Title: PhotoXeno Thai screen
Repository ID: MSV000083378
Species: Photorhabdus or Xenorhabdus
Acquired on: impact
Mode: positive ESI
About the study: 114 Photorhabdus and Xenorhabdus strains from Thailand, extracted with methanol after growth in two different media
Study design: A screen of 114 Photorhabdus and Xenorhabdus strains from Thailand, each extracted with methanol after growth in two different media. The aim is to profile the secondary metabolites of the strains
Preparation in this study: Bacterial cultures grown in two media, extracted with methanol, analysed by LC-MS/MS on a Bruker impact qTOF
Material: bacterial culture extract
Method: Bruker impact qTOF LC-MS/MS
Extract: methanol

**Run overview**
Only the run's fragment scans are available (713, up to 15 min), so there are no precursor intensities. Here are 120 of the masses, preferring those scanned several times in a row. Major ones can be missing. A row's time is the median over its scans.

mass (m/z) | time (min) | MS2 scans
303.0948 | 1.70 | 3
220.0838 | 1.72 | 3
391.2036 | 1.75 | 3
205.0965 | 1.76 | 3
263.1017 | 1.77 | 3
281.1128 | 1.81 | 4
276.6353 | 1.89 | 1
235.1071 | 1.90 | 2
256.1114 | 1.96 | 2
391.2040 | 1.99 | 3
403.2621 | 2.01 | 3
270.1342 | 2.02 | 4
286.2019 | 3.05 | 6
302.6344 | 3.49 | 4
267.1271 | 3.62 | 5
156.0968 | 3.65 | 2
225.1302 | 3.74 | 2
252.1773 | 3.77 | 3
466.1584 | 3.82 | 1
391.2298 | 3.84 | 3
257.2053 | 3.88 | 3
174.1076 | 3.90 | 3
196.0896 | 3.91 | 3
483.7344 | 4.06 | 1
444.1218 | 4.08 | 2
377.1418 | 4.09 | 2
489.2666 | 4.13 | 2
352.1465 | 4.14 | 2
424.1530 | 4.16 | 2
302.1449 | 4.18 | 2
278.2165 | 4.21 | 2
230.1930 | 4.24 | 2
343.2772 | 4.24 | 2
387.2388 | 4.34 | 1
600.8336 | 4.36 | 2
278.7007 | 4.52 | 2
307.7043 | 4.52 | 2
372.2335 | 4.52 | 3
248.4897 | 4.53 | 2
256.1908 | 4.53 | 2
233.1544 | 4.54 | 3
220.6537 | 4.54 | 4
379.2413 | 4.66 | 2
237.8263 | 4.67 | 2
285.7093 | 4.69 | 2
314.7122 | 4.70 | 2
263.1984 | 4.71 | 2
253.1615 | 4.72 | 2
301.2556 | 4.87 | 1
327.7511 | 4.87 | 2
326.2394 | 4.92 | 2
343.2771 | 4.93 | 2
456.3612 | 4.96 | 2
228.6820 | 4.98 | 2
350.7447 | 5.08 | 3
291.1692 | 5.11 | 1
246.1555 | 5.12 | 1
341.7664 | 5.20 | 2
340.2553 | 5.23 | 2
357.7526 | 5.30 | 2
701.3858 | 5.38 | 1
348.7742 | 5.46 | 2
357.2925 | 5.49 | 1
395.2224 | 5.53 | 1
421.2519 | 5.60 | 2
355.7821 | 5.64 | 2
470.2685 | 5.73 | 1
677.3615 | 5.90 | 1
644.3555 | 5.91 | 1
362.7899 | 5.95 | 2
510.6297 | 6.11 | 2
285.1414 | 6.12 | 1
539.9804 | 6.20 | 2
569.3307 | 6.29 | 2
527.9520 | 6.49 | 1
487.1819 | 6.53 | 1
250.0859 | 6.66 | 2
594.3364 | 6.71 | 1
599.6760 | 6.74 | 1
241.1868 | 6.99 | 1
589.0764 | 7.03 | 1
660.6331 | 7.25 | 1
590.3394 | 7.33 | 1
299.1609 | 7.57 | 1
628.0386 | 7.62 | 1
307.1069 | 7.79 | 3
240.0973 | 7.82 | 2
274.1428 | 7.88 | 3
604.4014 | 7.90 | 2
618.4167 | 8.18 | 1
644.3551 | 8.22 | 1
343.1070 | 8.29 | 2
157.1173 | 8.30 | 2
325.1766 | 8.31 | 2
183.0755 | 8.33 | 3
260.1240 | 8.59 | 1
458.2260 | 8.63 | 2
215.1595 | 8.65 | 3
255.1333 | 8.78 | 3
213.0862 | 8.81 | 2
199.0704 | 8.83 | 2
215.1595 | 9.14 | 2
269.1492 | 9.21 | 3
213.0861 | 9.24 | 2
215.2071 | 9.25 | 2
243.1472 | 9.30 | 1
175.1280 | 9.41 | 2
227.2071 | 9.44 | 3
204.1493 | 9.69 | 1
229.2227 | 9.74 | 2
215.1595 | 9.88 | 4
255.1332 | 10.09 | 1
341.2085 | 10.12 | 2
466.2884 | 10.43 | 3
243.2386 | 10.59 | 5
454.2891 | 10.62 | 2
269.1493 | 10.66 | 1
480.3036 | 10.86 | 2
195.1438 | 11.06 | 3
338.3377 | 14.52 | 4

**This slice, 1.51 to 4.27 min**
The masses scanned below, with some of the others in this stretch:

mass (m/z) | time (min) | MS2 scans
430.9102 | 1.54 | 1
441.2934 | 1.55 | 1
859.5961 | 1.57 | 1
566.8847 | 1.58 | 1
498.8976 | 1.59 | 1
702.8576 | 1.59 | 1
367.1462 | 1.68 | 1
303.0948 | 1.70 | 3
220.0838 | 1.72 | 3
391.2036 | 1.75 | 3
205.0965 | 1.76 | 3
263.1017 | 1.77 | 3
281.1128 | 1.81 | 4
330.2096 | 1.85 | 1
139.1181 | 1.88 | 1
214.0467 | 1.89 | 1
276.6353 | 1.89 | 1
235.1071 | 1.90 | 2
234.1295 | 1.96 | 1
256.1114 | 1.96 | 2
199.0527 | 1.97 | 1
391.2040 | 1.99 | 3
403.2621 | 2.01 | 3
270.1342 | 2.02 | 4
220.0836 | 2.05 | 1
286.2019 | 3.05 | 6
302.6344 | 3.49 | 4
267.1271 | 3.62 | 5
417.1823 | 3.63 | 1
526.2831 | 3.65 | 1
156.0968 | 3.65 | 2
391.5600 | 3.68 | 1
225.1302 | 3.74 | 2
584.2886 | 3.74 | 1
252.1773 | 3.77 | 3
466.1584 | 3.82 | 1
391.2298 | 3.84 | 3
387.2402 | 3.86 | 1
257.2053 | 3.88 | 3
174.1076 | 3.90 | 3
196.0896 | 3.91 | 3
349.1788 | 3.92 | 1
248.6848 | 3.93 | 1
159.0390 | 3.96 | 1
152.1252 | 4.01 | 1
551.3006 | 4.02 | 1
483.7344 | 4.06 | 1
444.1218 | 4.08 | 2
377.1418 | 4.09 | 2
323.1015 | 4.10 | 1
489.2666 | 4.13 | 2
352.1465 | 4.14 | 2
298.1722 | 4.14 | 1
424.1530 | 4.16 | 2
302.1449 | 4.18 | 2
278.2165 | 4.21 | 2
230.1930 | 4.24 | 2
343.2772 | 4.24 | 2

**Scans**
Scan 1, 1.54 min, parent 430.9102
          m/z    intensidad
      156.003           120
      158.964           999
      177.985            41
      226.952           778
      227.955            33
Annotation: Reads as salt cluster ion. Estimated probability 0.95.

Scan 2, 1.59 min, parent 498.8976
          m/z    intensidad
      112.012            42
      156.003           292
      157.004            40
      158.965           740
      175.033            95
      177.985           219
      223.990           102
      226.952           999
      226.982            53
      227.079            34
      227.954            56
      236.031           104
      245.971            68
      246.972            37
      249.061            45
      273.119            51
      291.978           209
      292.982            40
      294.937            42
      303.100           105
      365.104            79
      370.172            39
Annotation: Reads as salt cluster ion. This scan alone may not settle the call. Estimated probability 0.74.

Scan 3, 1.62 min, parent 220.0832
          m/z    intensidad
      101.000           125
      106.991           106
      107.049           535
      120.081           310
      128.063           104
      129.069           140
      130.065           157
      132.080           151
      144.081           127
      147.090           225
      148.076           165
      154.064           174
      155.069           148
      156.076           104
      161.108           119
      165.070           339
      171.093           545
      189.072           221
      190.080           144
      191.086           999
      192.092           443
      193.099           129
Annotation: Best ion formula, uncertain: C12H11N3Na+.

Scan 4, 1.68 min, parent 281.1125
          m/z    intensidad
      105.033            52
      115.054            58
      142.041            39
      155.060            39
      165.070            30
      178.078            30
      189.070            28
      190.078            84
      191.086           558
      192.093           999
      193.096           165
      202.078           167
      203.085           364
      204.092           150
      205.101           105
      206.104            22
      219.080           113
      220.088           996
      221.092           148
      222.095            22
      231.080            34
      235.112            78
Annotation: Ranked ion formulas (unconfirmed): C16H18NaO3+, score 0.09.

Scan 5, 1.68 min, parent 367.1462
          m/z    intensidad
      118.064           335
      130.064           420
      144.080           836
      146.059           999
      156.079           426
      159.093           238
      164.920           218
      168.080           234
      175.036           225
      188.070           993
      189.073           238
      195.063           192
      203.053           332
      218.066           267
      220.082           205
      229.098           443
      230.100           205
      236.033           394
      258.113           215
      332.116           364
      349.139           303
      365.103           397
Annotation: Ranked ion formulas (unconfirmed): C17H23N2O7+, score 0.67. If right, neutral C17H22N2O7, [M+H]+. If C17H23N2O7+: fragments: 349.139 C17H21N2O6+, 258.113 C15H16NO3+, 229.098 C13H13N2O2+, 220.082 C8H14NO6+, 218.066 C8H12NO6+, 203.053 C8H11O6+, 195.063 C10H11O4+, 188.070 C11H10NO2+, 175.036 C10H7O3+, 168.080 C12H10N+, 156.079 C11H10N+, 146.059 C9H8NO+, 144.080 C10H10N+, 130.064 C9H8N+, 118.064 C8H8N+.

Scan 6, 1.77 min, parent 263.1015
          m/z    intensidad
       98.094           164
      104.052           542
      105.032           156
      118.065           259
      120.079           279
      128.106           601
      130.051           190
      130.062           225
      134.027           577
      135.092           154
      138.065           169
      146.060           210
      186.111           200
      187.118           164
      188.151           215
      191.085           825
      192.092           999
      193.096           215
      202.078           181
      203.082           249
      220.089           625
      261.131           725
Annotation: Losses from the precursor: C2H4O2 to 203.082. Fragments with one fitting formula: 98.094 C6H12N+.

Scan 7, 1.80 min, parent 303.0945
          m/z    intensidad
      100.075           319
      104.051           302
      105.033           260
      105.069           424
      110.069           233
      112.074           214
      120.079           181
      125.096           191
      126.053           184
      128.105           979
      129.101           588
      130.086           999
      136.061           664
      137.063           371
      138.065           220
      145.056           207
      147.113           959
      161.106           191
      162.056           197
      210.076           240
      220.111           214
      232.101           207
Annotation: Unassigned.

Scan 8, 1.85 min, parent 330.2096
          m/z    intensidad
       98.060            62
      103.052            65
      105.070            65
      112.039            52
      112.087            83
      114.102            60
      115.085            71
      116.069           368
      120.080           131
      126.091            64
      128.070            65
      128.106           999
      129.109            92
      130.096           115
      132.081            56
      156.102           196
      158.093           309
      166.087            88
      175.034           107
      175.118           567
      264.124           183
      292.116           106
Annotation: Ion C14H28N5O4+, likely [M+H]+ of C14H27N5O4; structure open. Estimated probability 0.79.
Fragment ions: 98.060 = C5H8NO+; 103.052 = C8H7+; 105.070 = C8H9+; 112.039 = C5H6NO2+; 112.087 = C5H10N3+; 114.102 = C5H12N3+; 115.085 = C5H11N2O+; 116.069 = C5H10NO2+; 120.080 = C8H10N+; 126.091 = C7H12NO+; 128.070 = C6H10NO2+; 128.106 = C7H14NO+; 130.096 = C5H12N3O+; 132.081 = C9H10N+; 156.102 = C8H14NO2+; 158.093 = C6H12N3O2+; 166.087 = C9H12NO2+; 175.118 = C6H15N4O2+

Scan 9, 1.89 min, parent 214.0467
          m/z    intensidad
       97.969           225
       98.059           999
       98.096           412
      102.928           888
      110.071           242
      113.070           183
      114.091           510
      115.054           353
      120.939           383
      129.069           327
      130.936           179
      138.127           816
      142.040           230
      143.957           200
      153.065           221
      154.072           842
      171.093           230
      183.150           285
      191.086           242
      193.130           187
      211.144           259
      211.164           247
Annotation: Best ion formula, uncertain: C7H13NNaO3S+. This ion alone may not settle the call. Some main peaks are unassigned, so the spectrum may be mixed.

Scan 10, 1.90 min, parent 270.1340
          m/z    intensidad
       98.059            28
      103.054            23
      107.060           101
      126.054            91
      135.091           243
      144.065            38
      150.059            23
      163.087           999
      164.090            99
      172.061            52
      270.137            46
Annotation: [M+H]+ of C14H15N5O; a weak lead is Endralazine, NNc1cc2c(nn1)CCN(C(=O)c1ccccc1)C2 or something close to it. This scan alone may not settle the call. Estimated probability 0.51.
Fragment ions: 107.060 = C6H7N2+; 135.091 = C8H11N2+; 163.087 = C9H11N2O+; 172.061 = C8H6N5+ loss of C6H10O

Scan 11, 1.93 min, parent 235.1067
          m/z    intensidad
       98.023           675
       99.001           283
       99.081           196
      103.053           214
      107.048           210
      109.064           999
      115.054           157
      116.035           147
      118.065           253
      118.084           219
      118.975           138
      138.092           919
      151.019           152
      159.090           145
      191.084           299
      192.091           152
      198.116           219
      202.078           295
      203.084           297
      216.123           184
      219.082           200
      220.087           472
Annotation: Best ion formula, uncertain: C12H15N2O3+. This ion alone may not settle the call. Estimated probability 0.83.
Fragment ions: 98.023 = C4H4NO2+; 99.081 = C6H11O+; 103.053 = C8H7+; 107.048 = C7H7O+; 109.064 = C7H9O+; 115.054 = C9H7+; 116.035 = C4H6NO3+; 118.065 = C8H8N+; 138.092 = C8H12NO+ loss of C4H3NO2; 159.090 = C10H11N2+ loss of C2H4O3

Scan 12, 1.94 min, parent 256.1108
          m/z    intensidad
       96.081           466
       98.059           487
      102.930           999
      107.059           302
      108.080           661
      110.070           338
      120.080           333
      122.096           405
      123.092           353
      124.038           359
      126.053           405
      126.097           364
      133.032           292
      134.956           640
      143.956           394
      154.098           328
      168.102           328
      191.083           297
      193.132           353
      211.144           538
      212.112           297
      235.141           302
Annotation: Fragments with one fitting formula: 123.092 C7H11N2+, 96.081 C6H10N+.

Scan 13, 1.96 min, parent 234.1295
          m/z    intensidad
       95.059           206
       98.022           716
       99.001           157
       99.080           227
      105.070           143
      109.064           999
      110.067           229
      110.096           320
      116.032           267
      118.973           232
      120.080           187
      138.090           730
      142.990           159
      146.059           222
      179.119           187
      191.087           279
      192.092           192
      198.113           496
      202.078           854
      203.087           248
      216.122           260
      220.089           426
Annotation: Losses from the precursor: CH5N to 203.087. Fragments with one fitting formula: 116.032 C4H6NO3+.

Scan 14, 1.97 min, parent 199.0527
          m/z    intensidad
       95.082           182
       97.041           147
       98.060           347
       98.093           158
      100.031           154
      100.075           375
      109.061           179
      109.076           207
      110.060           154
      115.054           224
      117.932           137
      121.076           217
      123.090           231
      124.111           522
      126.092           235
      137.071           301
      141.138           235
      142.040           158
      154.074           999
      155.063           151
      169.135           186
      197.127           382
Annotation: Losses from the precursor: CO2 to 155.063. Fragments with one fitting formula: 109.076 C6H9N2+.

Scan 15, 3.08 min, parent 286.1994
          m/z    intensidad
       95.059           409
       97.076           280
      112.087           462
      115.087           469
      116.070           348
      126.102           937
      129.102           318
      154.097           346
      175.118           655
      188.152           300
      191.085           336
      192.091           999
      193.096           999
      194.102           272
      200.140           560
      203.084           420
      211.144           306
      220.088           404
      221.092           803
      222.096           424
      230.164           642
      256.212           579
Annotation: Fragments with one fitting formula: 116.070 C5H10NO2+, 97.076 C5H9N2+.

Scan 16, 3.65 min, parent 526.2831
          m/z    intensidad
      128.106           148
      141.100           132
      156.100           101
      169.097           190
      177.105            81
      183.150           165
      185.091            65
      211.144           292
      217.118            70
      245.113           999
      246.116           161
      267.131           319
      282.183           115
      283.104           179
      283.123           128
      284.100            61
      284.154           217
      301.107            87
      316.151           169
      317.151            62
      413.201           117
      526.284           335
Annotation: Ion C24H40N5O8+, likely [M+H]+ of C24H39N5O8; structure open. Estimated probability 0.91.
Fragment ions: 128.106 = C7H14NO+; 169.097 = C8H13N2O2+; 183.150 = C10H19N2O+; 185.091 = C8H13N2O3+; 211.144 = C11H19N2O2+; 217.118 = C9H17N2O4+; 284.154 = C8H22N5O6+; 526.284 = C24H40N5O8+ (precursor)

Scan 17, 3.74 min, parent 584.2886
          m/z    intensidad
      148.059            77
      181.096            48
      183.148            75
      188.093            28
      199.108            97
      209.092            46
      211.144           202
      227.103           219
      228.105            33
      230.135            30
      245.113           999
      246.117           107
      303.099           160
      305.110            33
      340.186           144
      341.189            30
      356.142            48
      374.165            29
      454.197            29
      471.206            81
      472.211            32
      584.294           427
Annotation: Ion C26H42N5O10+, likely [M+H]+ of C26H41N5O10; structure open. Estimated probability 0.97.
Fragment ions: 181.096 = C9H13N2O2+; 183.148 = C10H19N2O+; 209.092 = C10H13N2O3+; 584.294 = C26H42N5O10+ (precursor)
Possible structures for C26H41N5O10 [M+H]+ (probability): CCC(C)C(N)C(=O)N1CCCC1C(=O)NC(CCC(=O)O)C(=O)N1CCCC1C(=O)NC(CCC(=O)O)C(=O)O (in silico), p=0.10; CC(C)CC(N)C(=O)N1CCCC1C(=O)NC(CCC(=O)O)C(=O)N1CCCC1C(=O)NC(CCC(=O)O)C(=O)O (in silico), p=0.04; other, p=0.86

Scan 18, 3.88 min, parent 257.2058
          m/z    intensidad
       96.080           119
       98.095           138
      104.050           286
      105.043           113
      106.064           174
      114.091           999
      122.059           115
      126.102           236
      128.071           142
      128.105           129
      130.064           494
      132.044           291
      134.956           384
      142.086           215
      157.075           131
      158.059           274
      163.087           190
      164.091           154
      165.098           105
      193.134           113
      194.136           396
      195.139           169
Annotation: Fragments with one fitting formula: 98.095 C6H12N+.

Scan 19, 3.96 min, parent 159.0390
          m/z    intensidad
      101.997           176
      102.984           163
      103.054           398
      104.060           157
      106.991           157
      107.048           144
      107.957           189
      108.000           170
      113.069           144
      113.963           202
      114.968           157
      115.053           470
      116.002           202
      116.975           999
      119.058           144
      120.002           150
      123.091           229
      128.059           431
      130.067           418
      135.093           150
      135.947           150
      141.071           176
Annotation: Unassigned.

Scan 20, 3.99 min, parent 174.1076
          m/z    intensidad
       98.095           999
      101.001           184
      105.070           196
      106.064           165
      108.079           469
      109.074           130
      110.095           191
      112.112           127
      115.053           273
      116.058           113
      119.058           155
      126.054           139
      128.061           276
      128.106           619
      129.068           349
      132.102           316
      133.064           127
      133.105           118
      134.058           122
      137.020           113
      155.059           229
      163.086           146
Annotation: Not annotated.

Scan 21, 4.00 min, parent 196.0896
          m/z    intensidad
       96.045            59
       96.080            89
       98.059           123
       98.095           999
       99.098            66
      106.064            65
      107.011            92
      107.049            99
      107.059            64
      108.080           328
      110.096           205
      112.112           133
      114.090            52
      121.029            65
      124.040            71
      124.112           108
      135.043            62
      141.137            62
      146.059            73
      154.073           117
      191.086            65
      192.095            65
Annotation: Ranked ion formulas (unconfirmed): C9H14N3S+, score 0.14.

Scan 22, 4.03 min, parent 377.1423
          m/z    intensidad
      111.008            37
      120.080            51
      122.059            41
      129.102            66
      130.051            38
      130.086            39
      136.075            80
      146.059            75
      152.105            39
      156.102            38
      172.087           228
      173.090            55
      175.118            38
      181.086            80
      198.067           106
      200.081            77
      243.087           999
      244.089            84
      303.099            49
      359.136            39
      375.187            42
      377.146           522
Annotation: Likely Riboflavin, Cc1cc2nc3c(=O)[nH]c(=O)nc-3n(CC(O)C(O)C(O)CO)c2cc1C (C17H20N4O6, [M+H]+). Estimated probability 0.76. Likely class: Pteridines and derivatives.
Fragment ions: 120.080 = C8H10N+; 122.059 = C7H8NO+; 129.102 = C6H13N2O+; 136.075 = C8H10NO+; 146.059 = C9H8NO+; 172.087 = C10H10N3+; 181.086 = C10H13O3+; 200.081 = C11H10N3O+; 303.099 = C15H15N2O5+ loss of C2H6N2O; 377.146 = C17H21N4O6+ (precursor)
Possible structures for C17H20N4O6 [M+H]+ (probability): Riboflavin, Cc1cc2nc3c(=O)[nH]c(=O)nc-3n(CC(O)C(O)C(O)CO)c2cc1C, p=0.76; Cc1cc2nc(-c3nnco3)c(=O)n(CC(O)C(O)C(O)CO)c2cc1C, p=0.09; Cc1cc2nc3[nH]c(=O)n(CC(O)C(O)C(O)CO)c(=O)c3nc2cc1C, p=0.05; other, p=0.10

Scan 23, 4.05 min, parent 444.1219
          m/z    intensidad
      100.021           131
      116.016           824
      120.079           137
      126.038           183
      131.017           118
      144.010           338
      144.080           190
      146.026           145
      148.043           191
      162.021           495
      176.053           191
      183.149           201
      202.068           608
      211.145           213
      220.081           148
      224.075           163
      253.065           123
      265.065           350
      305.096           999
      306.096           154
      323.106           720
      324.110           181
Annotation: Best ion formula, uncertain: C18H26N3O6S2+. Estimated probability 0.68.
Fragment ions: 100.021 = C4H6NS+; 116.016 = C4H6NOS+; 120.079 = C8H10N+; 131.017 = C5H7O2S+; 144.010 = C5H6NO2S+; 144.080 = C10H10N+; 146.026 = C5H8NO2S+; 148.043 = C5H10NO2S+; 162.021 = C5H8NO3S+; 183.149 = C10H19N2O+

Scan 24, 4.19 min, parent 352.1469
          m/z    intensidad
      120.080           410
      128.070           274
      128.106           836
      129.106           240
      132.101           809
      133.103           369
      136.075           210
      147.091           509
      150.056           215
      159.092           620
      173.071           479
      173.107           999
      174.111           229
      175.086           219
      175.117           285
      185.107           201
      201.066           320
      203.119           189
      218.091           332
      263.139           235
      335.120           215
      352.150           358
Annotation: [M+H]+ of C16H21N3O6; best candidate, uncertain: Cc1cc2nc(C(N)=O)c(=O)n(CC(O)C(O)C(O)CO)c2cc1C. Estimated probability 0.54.
Fragment ions: 120.080 = C8H10N+; 128.070 = C6H10NO2+; 128.106 = C7H14NO+; 132.101 = C6H14NO2+; 136.075 = C8H10NO+; 147.091 = C9H11N2+; 150.056 = C8H8NO2+; 159.092 = C10H11N2+; 173.071 = C10H9N2O+; 173.107 = C11H13N2+; 175.086 = C10H11N2O+; 185.107 = C12H13N2+; 201.066 = C11H9N2O2+; 203.119 = C12H15N2O+; 218.091 = C11H12N3O2+; 263.139 = C14H19N2O3+ loss of C2H3NO3; 335.120 = C16H19N2O6+ loss of NH3; 352.150 = C16H22N3O6+ (precursor)
Possible structures for C16H21N3O6 [M+H]+ (probability): Cc1cc2nc(C(N)=O)c(=O)n(CC(O)C(O)C(O)CO)c2cc1C, p=0.54; Cc1ccc2nc(C(N)=O)c(=O)n(CC(O)C(O)C(O)CO)c2c1C, p=0.08; other, p=0.38

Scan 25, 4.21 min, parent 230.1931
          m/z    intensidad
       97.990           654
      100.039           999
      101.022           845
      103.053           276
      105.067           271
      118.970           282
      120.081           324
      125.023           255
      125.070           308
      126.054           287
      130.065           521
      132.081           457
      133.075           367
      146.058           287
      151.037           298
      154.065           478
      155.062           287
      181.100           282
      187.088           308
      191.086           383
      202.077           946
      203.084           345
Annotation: Unknown.

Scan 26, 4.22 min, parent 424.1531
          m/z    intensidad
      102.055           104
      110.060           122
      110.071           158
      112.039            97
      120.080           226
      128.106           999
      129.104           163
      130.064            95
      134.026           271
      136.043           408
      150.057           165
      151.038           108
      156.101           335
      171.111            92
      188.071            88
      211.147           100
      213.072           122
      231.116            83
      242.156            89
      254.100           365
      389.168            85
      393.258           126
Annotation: Fragments with one fitting formula: 102.055 C4H8NO2+.

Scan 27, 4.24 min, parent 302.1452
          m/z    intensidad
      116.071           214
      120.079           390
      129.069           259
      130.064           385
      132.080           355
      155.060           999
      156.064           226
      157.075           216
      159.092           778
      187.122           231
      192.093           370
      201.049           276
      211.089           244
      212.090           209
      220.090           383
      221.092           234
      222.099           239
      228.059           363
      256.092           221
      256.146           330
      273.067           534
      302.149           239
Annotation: [M+H]+ of C16H19N3O3; a weak lead is trp-pro, NC(Cc1c[nH]c2ccccc12)C(=O)N1CCCC1C(=O)O or something close to it. This scan alone may not settle the call. Estimated probability 0.62.
Fragment ions: 116.071 = C5H10NO2+; 120.079 = C8H10N+; 129.069 = C10H9+; 130.064 = C9H8N+; 132.080 = C9H10N+; 155.060 = C10H7N2+; 157.075 = C10H9N2+; 159.092 = C10H11N2+; 187.122 = C12H15N2+; 222.099 = C14H12N3+; 256.146 = C15H18N3O+ loss of CH2O2; 302.149 = C16H20N3O3+ (precursor)

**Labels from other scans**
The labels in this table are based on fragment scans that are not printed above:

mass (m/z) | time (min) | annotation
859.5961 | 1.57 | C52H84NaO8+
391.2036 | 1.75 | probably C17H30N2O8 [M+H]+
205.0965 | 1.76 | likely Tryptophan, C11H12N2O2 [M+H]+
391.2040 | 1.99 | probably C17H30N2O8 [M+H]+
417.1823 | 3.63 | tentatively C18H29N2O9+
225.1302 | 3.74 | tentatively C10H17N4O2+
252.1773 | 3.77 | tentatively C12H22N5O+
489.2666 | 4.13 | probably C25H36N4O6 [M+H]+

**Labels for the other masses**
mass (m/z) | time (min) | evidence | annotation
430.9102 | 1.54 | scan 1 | probably a salt cluster ion
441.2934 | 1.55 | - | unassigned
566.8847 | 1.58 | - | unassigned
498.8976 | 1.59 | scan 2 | probably a salt cluster ion
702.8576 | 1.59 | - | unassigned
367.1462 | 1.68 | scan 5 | unassigned
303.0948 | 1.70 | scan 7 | unassigned
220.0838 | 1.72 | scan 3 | tentatively C12H11N3Na+
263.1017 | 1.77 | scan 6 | unassigned
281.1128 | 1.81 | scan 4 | unassigned
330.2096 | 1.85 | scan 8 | probably C14H27N5O4 [M+H]+
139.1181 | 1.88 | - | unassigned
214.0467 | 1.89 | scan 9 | tentatively C7H13NNaO3S+ (the spectrum may be mixed)
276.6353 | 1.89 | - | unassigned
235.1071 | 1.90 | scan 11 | tentatively C12H15N2O3+
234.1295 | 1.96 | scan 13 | unassigned
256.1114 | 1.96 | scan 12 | unassigned
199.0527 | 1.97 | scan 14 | unassigned
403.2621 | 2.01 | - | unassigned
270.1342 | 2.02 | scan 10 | tentatively Endralazine or an isomer, C14H15N5O [M+H]+
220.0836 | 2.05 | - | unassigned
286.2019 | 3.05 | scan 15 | unassigned
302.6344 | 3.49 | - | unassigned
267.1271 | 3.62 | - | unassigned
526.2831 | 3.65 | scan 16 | probably C24H39N5O8 [M+H]+
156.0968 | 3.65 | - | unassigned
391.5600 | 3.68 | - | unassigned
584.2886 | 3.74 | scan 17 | probably C26H41N5O10 [M+H]+
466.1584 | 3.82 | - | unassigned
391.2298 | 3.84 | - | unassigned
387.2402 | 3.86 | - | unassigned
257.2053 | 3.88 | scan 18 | unassigned
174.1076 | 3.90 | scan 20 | unassigned
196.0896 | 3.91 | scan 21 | unassigned
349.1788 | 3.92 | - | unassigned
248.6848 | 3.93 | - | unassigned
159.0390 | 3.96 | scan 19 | unassigned
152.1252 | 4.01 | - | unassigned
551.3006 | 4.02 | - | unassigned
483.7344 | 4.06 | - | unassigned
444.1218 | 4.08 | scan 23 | tentatively C18H26N3O6S2+
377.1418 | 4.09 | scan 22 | likely Riboflavin, C17H20N4O6 [M+H]+
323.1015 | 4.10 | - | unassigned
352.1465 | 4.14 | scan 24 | tentatively Cc1cc2nc(C(N)=O)c(=O)n(CC(O)C(O)C(O)CO)c2cc1C, C16H21N3O6 [M+H]+
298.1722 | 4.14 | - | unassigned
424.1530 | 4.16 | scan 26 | unassigned
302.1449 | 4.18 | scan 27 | tentatively trp-pro or an isomer, C16H19N3O3 [M+H]+
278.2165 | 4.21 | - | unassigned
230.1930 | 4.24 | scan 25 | unassigned
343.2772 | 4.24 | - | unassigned